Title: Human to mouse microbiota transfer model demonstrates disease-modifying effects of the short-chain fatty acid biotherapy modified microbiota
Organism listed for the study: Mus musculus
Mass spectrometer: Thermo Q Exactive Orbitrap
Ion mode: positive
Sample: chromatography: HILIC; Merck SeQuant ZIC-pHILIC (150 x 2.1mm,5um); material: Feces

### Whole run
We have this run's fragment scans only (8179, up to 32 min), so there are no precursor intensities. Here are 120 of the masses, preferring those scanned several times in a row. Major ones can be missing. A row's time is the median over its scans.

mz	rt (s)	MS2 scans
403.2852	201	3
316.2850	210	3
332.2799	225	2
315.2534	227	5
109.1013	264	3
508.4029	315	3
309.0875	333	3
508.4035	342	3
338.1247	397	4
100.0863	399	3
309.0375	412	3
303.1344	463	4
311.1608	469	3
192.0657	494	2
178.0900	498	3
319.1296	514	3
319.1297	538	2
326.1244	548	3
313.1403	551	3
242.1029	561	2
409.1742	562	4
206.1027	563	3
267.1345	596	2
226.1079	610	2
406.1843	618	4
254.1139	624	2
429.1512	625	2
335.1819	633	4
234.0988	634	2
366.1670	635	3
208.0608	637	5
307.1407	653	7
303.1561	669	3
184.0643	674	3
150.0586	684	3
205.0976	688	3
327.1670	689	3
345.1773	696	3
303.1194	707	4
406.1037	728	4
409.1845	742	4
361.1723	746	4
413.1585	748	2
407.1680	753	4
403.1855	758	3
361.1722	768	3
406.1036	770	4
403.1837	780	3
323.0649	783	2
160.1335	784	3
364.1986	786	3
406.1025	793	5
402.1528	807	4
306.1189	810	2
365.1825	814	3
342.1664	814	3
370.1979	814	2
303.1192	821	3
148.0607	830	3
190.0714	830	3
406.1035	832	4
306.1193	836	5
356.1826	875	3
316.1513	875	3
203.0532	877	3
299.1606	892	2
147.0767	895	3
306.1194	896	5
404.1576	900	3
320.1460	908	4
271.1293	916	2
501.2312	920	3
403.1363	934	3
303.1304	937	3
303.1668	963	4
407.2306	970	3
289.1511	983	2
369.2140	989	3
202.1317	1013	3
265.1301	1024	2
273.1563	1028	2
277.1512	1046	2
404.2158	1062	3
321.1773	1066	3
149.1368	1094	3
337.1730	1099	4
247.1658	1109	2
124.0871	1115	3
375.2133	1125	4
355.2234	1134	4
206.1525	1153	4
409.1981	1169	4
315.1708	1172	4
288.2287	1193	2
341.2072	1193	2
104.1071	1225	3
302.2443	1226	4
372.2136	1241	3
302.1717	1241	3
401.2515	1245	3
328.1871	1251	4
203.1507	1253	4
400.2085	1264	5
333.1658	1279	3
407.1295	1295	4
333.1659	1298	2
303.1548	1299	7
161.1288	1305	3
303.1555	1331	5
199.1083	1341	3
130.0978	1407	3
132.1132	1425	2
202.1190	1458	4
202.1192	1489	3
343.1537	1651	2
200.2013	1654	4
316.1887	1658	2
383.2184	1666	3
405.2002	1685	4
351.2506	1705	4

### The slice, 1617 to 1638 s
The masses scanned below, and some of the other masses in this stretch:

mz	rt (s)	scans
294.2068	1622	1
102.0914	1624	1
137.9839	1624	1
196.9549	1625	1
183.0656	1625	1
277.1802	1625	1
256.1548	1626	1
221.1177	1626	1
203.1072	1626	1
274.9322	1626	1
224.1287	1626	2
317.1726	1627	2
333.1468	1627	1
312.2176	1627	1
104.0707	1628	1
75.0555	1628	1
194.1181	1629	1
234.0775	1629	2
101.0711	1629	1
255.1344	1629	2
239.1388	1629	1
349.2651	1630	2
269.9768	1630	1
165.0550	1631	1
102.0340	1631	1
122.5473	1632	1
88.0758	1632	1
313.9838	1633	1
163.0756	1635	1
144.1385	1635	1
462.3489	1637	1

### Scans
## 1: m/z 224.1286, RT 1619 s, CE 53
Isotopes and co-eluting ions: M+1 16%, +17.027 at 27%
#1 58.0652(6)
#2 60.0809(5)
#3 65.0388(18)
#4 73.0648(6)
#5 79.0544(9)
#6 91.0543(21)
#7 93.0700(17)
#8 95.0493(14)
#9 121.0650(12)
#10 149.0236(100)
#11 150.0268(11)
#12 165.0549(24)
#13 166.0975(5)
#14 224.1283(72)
The ion is C12H18NO3+.

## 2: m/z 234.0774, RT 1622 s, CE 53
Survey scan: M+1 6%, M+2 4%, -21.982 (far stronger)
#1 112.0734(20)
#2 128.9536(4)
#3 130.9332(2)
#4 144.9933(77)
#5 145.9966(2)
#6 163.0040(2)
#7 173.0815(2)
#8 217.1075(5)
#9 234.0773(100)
[M+Na]+ of C7H17NO4S; best candidate, uncertain: C[N+](C)(CCO)CCCS(=O)(=O)[O-]. Estimated probability 0.58. Class: Organic sulfonic acids and derivatives.
Ranked candidates for C7H17NO4S [M+Na]+:
  C[N+](C)(CCO)CCCS(=O)(=O)[O-] 58%
  none of these 42%
Annotated peaks:
  112.0734: C4H11NNaO+
  144.9933: C3H6NaO3S+ (C4H11NO lost)
  234.0773: C7H17NNaO4S+ (precursor)

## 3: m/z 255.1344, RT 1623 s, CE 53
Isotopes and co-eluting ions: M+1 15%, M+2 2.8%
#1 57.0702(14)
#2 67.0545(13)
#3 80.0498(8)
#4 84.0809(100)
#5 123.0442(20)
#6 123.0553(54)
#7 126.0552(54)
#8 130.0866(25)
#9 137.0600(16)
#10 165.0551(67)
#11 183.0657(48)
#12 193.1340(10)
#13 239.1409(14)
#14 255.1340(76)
C12H19N2O4+; most likely C12H19N2O4 as [M]+. No structure assigned. Estimated probability 0.76.
Ranked candidates:
  Pyridosine, Cc1cc(=O)c(O)cn1CCCCC(N)C(=O)O as [M+H]+ 11%
  NC(CCCC[n+]1cc(O)cc(CO)c1)C(=O)O as [M]+ 4%
  none of these 85%
Annotated peaks:
  57.0702: C4H9+
  67.0545: C5H7+
  80.0498: C5H6N+
  84.0809: C5H10N+
  123.0442: C7H7O2+
  123.0553: C6H7N2O+
  126.0552: C6H8NO2+
  130.0866: C6H12NO2+
  137.0600: C8H9O2+
  165.0551: C9H9O3+ (C3H10N2O lost)
  183.0657: C9H11O4+ (C3H8N2 lost)
  193.1340: C11H17N2O+ (CH2O3 lost)
  255.1340: C12H19N2O4+ (precursor)

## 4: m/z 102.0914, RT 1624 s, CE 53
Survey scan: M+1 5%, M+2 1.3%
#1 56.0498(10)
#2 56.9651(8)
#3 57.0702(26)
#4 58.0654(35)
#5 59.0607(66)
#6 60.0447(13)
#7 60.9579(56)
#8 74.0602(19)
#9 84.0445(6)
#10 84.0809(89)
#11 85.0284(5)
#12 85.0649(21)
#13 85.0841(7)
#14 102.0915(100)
Ion formula probably C5H12NO+. The call may need more than this one scan. Estimated probability 0.84.
Annotated peaks:
  56.0498: C3H6N+ (C2H6O lost)
  57.0702: C4H9+ (CH3NO lost)
  58.0654: C3H8N+ (C2H4O lost)
  60.0447: C2H6NO+ (C3H6 lost)
  74.0602: C3H8NO+ (C2H4 lost)
  84.0809: C5H10N+ (H2O lost)
  85.0649: C5H9O+ (NH3 lost)
  102.0915: C5H12NO+ (precursor)

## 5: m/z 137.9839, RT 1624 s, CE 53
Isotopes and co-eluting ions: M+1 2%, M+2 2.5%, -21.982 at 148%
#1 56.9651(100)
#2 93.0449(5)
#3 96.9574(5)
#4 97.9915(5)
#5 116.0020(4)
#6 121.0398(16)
Reads as inorganic or metal-containing ion. Estimated probability 0.80.

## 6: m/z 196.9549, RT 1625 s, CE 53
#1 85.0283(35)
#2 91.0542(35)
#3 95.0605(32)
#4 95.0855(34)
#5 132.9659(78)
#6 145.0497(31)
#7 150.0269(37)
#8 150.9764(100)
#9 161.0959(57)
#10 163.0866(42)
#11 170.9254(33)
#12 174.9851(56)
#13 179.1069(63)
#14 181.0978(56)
Unknown.

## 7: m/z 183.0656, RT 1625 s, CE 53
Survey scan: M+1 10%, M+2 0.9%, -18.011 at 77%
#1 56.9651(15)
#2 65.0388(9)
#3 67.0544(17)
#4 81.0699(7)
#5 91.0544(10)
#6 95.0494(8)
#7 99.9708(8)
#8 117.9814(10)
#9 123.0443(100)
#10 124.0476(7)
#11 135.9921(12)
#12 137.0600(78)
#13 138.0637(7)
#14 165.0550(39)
The ion is C9H11O4+. Estimated probability 1.00. Class: Phenylpropanoic acids.
Annotated peaks:
  65.0388: C5H5+
  67.0544: C5H7+
  81.0699: C6H9+
  91.0544: C7H7+ (C2H4O4 lost)
  95.0494: C6H7O+ (C3H4O3 lost)
  123.0443: C7H7O2+ (C2H4O2 lost)
  137.0600: C8H9O2+ (CH2O2 lost)
  165.0550: C9H9O3+ (H2O lost)

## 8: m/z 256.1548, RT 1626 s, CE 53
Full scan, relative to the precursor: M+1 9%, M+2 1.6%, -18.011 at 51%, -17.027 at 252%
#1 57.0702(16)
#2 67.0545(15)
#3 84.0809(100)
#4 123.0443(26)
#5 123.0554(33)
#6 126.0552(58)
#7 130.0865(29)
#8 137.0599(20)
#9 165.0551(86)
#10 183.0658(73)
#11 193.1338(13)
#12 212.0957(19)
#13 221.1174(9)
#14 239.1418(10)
The ion is C13H22NO4+. Another ion of the same compound would help confirm this. Estimated probability 0.98.
Annotated peaks:
  57.0702: C4H9+
  67.0545: C5H7+
  123.0443: C7H7O2+
  137.0599: C8H9O2+
  183.0658: C9H11O4+ (C4H11N lost)
  221.1174: C13H17O3+ (H2O + NH3 lost)

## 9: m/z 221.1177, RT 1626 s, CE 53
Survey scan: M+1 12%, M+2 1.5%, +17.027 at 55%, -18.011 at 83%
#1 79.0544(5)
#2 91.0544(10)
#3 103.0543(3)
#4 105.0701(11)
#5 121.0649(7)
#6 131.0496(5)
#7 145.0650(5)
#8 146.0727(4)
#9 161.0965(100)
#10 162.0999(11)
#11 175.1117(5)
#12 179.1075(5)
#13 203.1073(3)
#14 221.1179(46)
The ion is C13H17O3+. Estimated probability 1.00.
Annotated peaks:
  79.0544: C6H7+
  91.0544: C7H7+
  105.0701: C8H9+
  121.0649: C8H9O+
  131.0496: C9H7O+ (C4H10O2 lost)
  145.0650: C10H9O+ (C3H8O2 lost)
  161.0965: C11H13O+ (C2H4O2 lost)
  175.1117: C12H15O+ (CH2O2 lost)
  179.1075: C11H15O2+ (C2H2O lost)
  221.1179: C13H17O3+ (precursor)

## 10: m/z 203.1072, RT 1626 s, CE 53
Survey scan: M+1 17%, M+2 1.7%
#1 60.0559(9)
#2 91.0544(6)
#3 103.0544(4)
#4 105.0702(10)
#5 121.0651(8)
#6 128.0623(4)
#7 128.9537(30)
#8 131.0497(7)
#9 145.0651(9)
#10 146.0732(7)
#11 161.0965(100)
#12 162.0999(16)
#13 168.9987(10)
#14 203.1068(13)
Ion formula probably C13H15O2+. Estimated probability 0.86.
Ranked candidates for C13H14O2 [M+H]+:
  CC(=O)c1ccc2c(c1)C=CC(C)(C)O2 10%
  octadecanoyl-[ACP], C=C(C)C1Cc2cc(C(C)=O)ccc2O1 9%
  none of these 81%
Annotated peaks:
  91.0544: C7H7+
  103.0544: C8H7+
  105.0702: C8H9+ (C5H6O2 lost)
  121.0651: C8H9O+ (C5H6O lost)
  131.0497: C9H7O+ (C4H8O lost)
  145.0651: C10H9O+ (C3H6O lost)
  161.0965: C11H13O+ (C2H2O lost)
  203.1068: C13H15O2+ (precursor)

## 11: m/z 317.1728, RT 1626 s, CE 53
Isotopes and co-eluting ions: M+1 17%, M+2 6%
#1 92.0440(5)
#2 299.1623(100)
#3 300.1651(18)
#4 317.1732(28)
Ion formula probably C17H26NaO4+. Estimated probability 0.54.
Annotated peaks:
  299.1623: C17H24NaO3+ (H2O lost)
  317.1732: C17H26NaO4+ (precursor)

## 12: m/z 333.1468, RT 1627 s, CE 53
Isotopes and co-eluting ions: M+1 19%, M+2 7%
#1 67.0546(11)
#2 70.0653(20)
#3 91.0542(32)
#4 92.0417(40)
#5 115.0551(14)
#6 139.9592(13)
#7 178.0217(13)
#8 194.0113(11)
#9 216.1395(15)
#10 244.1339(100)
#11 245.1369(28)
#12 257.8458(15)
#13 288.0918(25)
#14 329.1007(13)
Fragments with one fitting formula: 91.0542 C7H7+, 70.0653 C4H8N+, 67.0546 C5H7+.

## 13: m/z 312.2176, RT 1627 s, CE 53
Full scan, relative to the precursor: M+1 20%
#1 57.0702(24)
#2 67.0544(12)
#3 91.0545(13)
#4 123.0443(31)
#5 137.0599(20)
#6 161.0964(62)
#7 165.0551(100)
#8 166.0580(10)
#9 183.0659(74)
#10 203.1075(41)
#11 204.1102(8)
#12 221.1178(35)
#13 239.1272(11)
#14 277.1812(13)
C17H30NO4+; most likely C17H26O4 as [M+NH4]+. No structure assigned. Estimated probability 0.93.
Annotated peaks:
  57.0702: C4H9+
  67.0544: C5H7+
  91.0545: C7H7+
  123.0443: C7H7O2+
  137.0599: C8H9O2+
  161.0964: C11H13O+
  165.0551: C9H9O3+
  183.0659: C9H11O4+
  239.1272: C13H19O4+ (C4H11N lost)
  277.1812: C17H25O3+ (H2O + NH3 lost)

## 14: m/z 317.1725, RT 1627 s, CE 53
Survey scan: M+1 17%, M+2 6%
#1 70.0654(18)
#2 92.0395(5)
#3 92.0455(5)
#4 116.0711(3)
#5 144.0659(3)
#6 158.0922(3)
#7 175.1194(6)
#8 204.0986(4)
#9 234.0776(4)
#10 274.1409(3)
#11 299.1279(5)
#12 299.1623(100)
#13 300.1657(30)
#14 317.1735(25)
Elutes with scan 13, and together they fit one molecule, C17H26O4, as [M+NH4]+ there and [M+Na]+ here. From this scan alone: Losses from the precursor: H2O to 299.1623. Fragments with one fitting formula: 70.0654 C4H8N+.

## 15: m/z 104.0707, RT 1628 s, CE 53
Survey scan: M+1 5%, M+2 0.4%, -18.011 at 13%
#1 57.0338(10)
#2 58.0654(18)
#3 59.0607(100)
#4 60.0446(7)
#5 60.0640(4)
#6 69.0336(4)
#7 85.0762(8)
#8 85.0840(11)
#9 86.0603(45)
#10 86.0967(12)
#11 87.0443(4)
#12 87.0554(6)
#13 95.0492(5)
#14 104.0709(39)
Ion formula probably C4H10NO2+. The call may need more than this one scan. Some main peaks are unassigned, so the spectrum may be mixed.

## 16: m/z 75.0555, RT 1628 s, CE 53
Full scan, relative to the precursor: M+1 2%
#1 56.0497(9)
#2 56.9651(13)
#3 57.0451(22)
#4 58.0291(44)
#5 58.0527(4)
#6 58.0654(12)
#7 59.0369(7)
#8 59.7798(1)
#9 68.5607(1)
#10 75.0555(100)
C2H7N2O+; most likely C2H6N2O as [M+H]+. No structure assigned. Estimated probability 0.94.
Ranked candidates for C2H6N2O [M+H]+:
  N'-hydroxyethanimidamide, CC(N)=NO 5%
  Acethydrazide, CC(=O)NN 4%
  Glycinamide, NCC(N)=O 4%
  none of these 87%
Annotated peaks:
  57.0451: C2H5N2+ (H2O lost)
  58.0291: C2H4NO+ (NH3 lost)
  75.0555: C2H7N2O+ (precursor)

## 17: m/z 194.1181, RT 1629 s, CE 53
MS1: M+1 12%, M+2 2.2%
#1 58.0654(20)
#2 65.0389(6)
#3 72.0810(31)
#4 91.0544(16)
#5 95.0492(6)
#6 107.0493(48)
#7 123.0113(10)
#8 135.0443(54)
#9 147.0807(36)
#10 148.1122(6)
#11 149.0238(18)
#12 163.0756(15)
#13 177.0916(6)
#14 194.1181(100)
C11H16NO2+; most likely C11H15NO2 as [M+H]+. No structure assigned. Estimated probability 0.85.
Ranked candidates for C11H15NO2 [M+H]+:
  3,4-Methylenedioxy-N-methylamphetamine (MDMA), CNC(C)Cc1ccc2c(c1)OCO2 17%
  1,3-Benzodioxolylbutanamine, CCC(N)Cc1ccc2c(c1)OCO2 7%
  1-(3H-1,2-benzodioxol-5-yl)-N-methylpropan-2-amine, CNC(C)Cc1ccc2c(c1)COO2 4%
  none of these 72%
Annotated peaks:
  58.0654: C3H8N+
  65.0389: C5H5+
  72.0810: C4H10N+
  91.0544: C7H7+
  95.0492: C6H7O+ (C5H9NO lost)
  107.0493: C7H7O+ (C4H9NO lost)
  135.0443: C8H7O2+ (C3H9N lost)
  147.0807: C10H11O+ (CH5NO lost)
  148.1122: C10H14N+ (CH2O2 lost)
  163.0756: C10H11O2+ (CH5N lost)
  177.0916: C11H13O2+ (NH3 lost)
  194.1181: C11H16NO2+ (precursor)

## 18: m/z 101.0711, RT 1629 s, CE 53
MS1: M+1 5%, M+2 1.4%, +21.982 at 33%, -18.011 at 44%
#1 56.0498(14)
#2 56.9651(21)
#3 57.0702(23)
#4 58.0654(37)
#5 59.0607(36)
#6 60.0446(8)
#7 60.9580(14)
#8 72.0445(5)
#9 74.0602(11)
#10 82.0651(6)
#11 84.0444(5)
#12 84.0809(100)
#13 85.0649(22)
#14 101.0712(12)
Ion formula probably C4H9N2O+.

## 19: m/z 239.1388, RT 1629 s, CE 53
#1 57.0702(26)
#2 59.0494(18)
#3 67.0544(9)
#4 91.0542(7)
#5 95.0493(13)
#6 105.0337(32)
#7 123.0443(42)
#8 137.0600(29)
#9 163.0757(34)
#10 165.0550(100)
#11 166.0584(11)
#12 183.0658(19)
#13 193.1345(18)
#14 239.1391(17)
Formula candidates: C12H19N2O3+ 0.62. If right, neutral C12H18N2O3, [M+H]+. If C12H19N2O3+: peaks explained: 193.1345 C11H17N2O+, 165.0550 C9H9O3+, 163.0757 C10H11O2+, 137.0600 C8H9O2+, 123.0443 C7H7O2+, 105.0337 C7H5O+, 95.0493 C6H7O+, 91.0542 C7H7+, 67.0544 C5H7+, 59.0494 C3H7O+, 57.0702 C4H9+. The spectrum may be mixed.

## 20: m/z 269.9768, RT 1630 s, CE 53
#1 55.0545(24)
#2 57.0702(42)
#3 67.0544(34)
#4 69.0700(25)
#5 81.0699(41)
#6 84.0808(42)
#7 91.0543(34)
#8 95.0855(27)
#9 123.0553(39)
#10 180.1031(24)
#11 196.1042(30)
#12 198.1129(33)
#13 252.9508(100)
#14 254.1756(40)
Losses from the precursor: NH3 to 252.9508. Fragments with one fitting formula: 69.0700 C5H9+, 67.0544 C5H7+, 57.0702 C4H9+, 55.0545 C4H7+.

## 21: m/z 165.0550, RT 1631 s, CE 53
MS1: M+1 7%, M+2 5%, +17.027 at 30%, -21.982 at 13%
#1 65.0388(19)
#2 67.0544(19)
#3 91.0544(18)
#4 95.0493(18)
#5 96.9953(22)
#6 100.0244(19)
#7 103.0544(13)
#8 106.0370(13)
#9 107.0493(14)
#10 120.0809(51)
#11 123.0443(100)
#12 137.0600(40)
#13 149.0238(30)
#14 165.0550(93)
Losses from the precursor: CO to 137.0600, C2H2O to 123.0443, C2H2O3 to 91.0544. Fragments with one fitting formula: 137.0600 C8H9O2+, 123.0443 C7H7O2+, 107.0493 C7H7O+, 103.0544 C8H7+, 95.0493 C6H7O+, 91.0544 C7H7+, 67.0544 C5H7+, 65.0388 C5H5+.

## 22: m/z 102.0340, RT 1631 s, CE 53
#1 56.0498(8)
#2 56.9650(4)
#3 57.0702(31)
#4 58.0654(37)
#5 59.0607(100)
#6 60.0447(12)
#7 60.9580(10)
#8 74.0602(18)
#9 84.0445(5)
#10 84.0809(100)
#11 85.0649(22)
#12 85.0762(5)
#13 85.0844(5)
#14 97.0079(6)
Unassigned. The spectrum may be mixed.

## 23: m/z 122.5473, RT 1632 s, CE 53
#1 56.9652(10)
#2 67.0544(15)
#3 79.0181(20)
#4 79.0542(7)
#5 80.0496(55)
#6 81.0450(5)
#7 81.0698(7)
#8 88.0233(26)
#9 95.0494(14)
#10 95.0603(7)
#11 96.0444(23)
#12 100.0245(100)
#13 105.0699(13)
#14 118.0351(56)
Unassigned. The spectrum may be mixed.

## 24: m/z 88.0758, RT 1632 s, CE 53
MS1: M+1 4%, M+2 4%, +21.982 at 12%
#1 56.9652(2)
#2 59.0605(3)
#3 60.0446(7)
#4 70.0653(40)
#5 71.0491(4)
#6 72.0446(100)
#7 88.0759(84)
Ion formula probably C4H10NO+. May be an in-source fragment. Estimated probability 0.66.
Annotated peaks:
  60.0446: C2H6NO+ (C2H4 lost)
  70.0653: C4H8N+ (H2O lost)
  72.0446: C3H6NO+ (CH4 lost)
  88.0759: C4H10NO+ (precursor)

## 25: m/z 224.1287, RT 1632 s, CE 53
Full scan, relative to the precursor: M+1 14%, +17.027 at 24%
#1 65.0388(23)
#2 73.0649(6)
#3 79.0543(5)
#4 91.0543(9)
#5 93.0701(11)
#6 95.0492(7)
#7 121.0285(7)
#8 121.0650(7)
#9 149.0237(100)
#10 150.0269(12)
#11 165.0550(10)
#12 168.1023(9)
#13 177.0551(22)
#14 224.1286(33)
Ion formula probably C12H18NO3+. The call may need more than this one scan. Some main peaks are unassigned, so the spectrum may be mixed.

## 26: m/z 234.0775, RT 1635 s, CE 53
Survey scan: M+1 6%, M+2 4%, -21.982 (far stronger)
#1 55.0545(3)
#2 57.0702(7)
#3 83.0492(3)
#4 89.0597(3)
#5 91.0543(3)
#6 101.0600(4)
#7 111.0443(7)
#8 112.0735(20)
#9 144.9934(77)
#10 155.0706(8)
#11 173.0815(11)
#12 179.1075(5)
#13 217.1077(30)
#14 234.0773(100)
[M+Na]+ of C7H17NO4S; best candidate, uncertain: C[N+](C)(CCO)CCCS(=O)(=O)[O-]. Estimated probability 0.56. Class: Organic sulfonic acids and derivatives.
Ranked candidates for C7H17NO4S [M+Na]+:
  C[N+](C)(CCO)CCCS(=O)(=O)[O-] 56%
  none of these 44%
Annotated peaks:
  57.0702: C4H9+
  83.0492: C5H7O+
  91.0543: C7H7+
  101.0600: C5H9O2+
  111.0443: C6H7O2+
  112.0735: C4H11NNaO+
  144.9934: C3H6NaO3S+ (C4H11NO lost)
  234.0773: C7H17NNaO4S+ (precursor)

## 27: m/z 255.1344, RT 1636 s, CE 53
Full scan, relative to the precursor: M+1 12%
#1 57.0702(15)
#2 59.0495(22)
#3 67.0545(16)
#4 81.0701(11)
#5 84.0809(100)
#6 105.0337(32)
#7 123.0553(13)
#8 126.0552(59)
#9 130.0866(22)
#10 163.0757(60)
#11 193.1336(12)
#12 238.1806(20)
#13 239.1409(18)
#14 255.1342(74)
Ion formula probably C12H19N2O4+. Estimated probability 0.82. Class: Carboxylic acids and derivatives.
Annotated peaks:
  57.0702: C4H9+
  59.0495: C3H7O+
  67.0545: C5H7+
  81.0701: C6H9+
  84.0809: C5H10N+
  105.0337: C7H5O+
  123.0553: C6H7N2O+
  126.0552: C6H8NO2+
  130.0866: C6H12NO2+
  163.0757: C10H11O2+ (C2H8N2O2 lost)
  193.1336: C11H17N2O+ (CH2O3 lost)
  255.1342: C12H19N2O4+ (precursor)

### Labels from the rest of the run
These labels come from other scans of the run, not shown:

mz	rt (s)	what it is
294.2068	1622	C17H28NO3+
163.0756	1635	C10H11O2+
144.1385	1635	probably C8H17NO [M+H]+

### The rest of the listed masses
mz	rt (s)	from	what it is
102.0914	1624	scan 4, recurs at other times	tentatively C5H12NO+ (perhaps background, or a peak's tail)
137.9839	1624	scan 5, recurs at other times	probably an inorganic or metal-containing ion (perhaps background, or a peak's tail)
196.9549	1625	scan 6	unknown
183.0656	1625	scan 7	C9H11O4+
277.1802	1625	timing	probably [M+H-H2O]+ of the molecule that gives 312.2176 (C17H26O4)
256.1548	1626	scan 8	probably C13H22NO4+
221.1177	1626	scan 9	C13H17O3+
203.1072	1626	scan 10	tentatively C13H15O2+
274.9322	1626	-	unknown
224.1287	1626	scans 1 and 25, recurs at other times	probably C12H18NO3+ (perhaps background, or a peak's tail)
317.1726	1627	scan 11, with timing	probably [M+Na]+ of the molecule that gives 312.2176 (C17H26O4)
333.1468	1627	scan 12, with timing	probably [M+K]+ of the molecule that gives 312.2176 (C17H26O4)
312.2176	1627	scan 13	probably C17H26O4 [M+NH4]+
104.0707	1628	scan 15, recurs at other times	tentatively C4H10NO2+ (the spectrum may be mixed) (perhaps background, or a peak's tail)
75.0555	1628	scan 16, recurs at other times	probably C2H6N2O [M+H]+ (perhaps background, or a peak's tail)
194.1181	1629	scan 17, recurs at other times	probably C11H15NO2 [M+H]+ (perhaps background, or a peak's tail)
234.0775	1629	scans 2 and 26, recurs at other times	tentatively C[N+](C)(CCO)CCCS(=O)(=O)[O-], C7H17NO4S [M+Na]+, usually a lab contaminant (perhaps background, or a peak's tail)
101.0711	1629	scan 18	tentatively C4H9N2O+
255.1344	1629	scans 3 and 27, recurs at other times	probably C12H19N2O4 [M]+ (perhaps background, or a peak's tail)
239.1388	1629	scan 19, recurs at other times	unknown (perhaps background, or a peak's tail)
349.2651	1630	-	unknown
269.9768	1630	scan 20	unknown
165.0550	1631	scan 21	unknown
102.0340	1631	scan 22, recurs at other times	unknown (perhaps background, or a peak's tail)
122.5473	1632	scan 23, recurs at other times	unknown (perhaps background, or a peak's tail)
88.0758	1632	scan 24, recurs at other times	tentatively C4H10NO+ (perhaps background, or a peak's tail)
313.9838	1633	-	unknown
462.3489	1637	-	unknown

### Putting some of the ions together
- At 1627 s, 4 masses probably come from one molecule, C17H26O4: 312.2176 [M+NH4]+, 317.1726 [M+Na]+, 333.1468 [M+K]+ and 277.1802 [M+H-H2O]+.